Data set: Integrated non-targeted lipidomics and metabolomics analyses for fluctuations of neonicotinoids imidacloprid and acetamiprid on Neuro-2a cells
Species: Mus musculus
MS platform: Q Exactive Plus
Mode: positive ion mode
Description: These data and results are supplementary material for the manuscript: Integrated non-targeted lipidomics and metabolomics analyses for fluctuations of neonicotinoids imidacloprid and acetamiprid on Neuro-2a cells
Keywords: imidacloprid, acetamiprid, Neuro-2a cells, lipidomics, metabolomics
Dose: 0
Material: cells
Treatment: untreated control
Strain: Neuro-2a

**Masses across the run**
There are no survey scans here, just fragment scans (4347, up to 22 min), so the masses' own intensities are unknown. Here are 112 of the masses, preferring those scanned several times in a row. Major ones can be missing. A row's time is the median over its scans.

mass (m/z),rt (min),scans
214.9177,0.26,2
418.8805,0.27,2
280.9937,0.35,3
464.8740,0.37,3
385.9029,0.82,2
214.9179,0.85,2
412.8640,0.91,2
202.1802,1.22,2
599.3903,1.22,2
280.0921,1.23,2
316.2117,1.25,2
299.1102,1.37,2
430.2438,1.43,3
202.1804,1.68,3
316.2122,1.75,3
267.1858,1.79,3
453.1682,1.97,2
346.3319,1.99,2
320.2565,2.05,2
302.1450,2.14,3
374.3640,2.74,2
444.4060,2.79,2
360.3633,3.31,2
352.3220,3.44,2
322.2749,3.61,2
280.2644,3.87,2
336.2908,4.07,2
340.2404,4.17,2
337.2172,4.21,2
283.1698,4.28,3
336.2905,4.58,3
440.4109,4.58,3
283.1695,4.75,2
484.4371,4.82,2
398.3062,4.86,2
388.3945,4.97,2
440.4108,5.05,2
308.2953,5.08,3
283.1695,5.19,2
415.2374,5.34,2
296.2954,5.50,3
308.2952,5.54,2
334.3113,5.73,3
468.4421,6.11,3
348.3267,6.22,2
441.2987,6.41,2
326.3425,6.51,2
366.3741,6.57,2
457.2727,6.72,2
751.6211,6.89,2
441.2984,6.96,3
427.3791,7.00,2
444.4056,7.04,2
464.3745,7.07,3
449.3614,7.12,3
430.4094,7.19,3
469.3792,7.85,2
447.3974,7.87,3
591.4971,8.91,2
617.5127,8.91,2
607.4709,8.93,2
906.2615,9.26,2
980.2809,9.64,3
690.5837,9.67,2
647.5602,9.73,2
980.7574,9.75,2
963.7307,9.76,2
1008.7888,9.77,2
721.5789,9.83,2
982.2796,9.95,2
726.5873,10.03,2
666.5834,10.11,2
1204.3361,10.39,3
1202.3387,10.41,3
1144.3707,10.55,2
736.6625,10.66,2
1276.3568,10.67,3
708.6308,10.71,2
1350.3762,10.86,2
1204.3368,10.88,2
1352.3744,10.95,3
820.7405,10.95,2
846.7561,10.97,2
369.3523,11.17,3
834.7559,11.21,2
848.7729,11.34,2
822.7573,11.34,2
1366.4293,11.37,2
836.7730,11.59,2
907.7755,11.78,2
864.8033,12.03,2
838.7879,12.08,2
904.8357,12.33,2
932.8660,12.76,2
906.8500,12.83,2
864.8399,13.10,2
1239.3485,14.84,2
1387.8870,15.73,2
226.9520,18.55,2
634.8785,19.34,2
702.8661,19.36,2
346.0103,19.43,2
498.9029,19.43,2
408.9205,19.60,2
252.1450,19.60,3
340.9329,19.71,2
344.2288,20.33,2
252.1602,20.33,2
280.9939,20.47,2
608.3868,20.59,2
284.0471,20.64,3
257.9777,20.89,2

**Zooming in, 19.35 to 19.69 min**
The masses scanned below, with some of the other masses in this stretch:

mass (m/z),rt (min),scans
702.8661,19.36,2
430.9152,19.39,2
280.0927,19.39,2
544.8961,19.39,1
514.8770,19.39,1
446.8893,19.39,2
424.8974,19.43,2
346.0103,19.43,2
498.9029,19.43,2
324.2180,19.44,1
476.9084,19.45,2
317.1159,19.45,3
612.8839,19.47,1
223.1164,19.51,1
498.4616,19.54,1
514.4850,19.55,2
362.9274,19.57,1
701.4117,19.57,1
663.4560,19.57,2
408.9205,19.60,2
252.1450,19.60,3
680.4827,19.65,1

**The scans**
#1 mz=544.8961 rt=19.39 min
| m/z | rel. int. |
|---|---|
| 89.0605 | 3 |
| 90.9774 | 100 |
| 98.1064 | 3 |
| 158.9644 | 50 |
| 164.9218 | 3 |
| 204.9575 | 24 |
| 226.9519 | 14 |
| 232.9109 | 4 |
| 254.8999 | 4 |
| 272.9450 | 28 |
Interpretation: Reads as inorganic or metal-containing ion. Estimated probability 0.80.

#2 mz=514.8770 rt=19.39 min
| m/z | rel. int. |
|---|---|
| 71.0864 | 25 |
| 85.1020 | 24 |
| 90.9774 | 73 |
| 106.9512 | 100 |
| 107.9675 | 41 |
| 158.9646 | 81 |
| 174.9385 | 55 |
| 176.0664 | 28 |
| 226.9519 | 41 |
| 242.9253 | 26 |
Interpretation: Reads as inorganic or metal-containing ion. Estimated probability 0.80.

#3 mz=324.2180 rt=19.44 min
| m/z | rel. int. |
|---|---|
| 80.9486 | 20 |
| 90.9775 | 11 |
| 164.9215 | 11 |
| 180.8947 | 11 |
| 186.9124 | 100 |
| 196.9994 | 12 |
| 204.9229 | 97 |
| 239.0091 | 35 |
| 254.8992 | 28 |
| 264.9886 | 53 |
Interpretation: Best ion formula, uncertain: C18H30NO4+. This scan alone may not settle the call. Much of the strong signal is not assigned to this ion.

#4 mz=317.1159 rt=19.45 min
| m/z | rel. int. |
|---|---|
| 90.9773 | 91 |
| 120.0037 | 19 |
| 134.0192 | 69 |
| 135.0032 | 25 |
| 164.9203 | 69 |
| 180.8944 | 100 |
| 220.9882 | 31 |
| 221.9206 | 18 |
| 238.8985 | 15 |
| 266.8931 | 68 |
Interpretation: Unassigned.

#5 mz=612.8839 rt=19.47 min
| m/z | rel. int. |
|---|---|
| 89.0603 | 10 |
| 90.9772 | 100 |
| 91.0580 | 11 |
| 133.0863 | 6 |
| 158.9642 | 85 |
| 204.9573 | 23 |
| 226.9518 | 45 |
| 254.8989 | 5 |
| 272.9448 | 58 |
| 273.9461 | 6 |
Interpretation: Reads as inorganic or metal-containing ion. Estimated probability 0.80.

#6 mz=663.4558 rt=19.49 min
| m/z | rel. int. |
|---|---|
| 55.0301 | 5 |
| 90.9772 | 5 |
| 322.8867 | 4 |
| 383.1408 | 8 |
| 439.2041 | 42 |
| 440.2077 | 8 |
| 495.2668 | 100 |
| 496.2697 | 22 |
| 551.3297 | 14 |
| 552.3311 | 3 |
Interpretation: [M+H]+ of C42H63O4P, probably Tris(2,4-di-tert-butylphenyl)phosphate, CC(C)(C)c1ccc(OP(=O)(Oc2ccc(C(C)(C)C)cc2C(C)(C)C)Oc2ccc(C(C)(C)C)cc2C(C)(C)C)c(C(C)(C)C)c1. Estimated probability 0.80.
Peaks:
551.3297 = C34H48O4P+
495.2668 = C30H40O4P+
439.2041 = C26H32O4P+
Chance of each structure for C42H63O4P [M+H]+:
0.80 Tris(2,4-di-tert-butylphenyl)phosphate, CC(C)(C)c1ccc(OP(=O)(Oc2ccc(C(C)(C)C)cc2C(C)(C)C)Oc2ccc(C(C)(C)C)cc2C(C)(C)C)c(C(C)(C)C)c1
0.20 something else

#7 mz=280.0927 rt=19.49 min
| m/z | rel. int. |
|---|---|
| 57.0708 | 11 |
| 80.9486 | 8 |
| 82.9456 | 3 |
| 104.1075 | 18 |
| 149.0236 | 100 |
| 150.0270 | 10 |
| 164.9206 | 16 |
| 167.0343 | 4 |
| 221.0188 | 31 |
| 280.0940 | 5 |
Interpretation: The ion is C8H20NNaO6P+.

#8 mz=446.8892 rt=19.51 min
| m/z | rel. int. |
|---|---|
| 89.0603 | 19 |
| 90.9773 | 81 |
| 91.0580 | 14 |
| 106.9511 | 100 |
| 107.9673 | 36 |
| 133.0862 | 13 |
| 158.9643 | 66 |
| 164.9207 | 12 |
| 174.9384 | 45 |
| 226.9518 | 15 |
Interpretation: Reads as inorganic or metal-containing ion. Estimated probability 0.80.

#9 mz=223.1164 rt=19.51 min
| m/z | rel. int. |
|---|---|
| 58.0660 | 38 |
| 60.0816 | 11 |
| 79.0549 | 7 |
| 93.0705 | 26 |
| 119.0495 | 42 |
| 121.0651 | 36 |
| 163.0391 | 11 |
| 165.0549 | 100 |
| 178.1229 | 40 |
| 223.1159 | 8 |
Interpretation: The ion is C12H16NO3+. The selected precursor is its M+1 isotope peak. Estimated probability 0.94.

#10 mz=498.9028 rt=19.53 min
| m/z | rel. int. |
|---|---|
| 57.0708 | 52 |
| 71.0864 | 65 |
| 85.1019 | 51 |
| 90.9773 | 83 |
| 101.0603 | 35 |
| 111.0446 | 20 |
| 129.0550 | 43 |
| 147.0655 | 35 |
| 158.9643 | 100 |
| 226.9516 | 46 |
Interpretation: Reads as salt cluster ion. This scan alone may not settle the call. Estimated probability 0.93.

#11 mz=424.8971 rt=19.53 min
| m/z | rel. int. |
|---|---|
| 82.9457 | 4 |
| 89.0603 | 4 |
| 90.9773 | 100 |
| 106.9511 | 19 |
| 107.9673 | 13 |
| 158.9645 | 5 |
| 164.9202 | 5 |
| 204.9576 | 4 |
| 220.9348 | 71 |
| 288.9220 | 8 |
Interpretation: Reads as inorganic or metal-containing ion. Estimated probability 0.80.

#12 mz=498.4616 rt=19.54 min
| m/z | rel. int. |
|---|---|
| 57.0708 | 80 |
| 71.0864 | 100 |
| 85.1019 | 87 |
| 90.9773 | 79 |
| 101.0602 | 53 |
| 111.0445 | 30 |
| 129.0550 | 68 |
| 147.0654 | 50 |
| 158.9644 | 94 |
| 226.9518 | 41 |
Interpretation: Low-mass fragments fit 111.0445 C6H7O2+, 101.0602 C5H9O2+, 85.1019 C6H13+, 71.0864 C5H11+, 57.0708 C4H9+.

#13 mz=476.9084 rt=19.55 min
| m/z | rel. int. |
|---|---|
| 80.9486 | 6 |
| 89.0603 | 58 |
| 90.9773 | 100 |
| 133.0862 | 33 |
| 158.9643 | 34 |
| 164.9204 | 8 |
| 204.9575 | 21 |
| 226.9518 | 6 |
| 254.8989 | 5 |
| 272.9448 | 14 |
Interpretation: Reads as inorganic or metal-containing ion. Estimated probability 0.80.

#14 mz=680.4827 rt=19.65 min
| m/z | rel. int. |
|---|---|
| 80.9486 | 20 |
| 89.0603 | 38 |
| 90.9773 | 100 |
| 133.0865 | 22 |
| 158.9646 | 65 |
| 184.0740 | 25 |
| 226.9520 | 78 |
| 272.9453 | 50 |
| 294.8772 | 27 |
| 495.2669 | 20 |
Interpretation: Best ion formula, uncertain: C42H67NO4P+. This ion alone may not settle the call. Much of the strong signal is not assigned to this ion.

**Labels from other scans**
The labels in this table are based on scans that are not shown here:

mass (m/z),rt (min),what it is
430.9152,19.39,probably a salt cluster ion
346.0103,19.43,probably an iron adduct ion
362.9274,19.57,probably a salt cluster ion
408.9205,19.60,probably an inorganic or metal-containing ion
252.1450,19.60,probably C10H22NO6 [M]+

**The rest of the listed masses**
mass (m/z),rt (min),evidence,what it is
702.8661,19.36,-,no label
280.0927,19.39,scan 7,probably C8H20NNaO6P+
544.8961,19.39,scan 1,probably an inorganic or metal-containing ion
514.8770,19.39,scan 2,probably an inorganic or metal-containing ion
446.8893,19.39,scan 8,probably an inorganic or metal-containing ion
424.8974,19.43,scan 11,probably an inorganic or metal-containing ion
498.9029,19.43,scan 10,probably a salt cluster ion
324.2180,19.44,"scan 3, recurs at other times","tentatively C18H30NO4+ (the spectrum may be mixed) (perhaps background, or a peak's tail)"
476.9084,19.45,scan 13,probably an inorganic or metal-containing ion
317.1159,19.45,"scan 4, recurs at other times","no label (perhaps background, or a peak's tail)"
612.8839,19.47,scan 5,probably an inorganic or metal-containing ion
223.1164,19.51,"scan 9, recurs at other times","perhaps an isotope peak of C12H16NO3+ (perhaps background, or a peak's tail)"
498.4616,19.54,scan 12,no label
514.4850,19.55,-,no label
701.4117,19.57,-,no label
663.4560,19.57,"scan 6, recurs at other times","likely Tris(2,4-di-tert-butylphenyl)phosphate, C42H63O4P [M+H]+, usually a lab contaminant (perhaps background, or a peak's tail)"
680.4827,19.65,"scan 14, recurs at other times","tentatively C42H67NO4P+ (the spectrum may be mixed) (perhaps background, or a peak's tail)"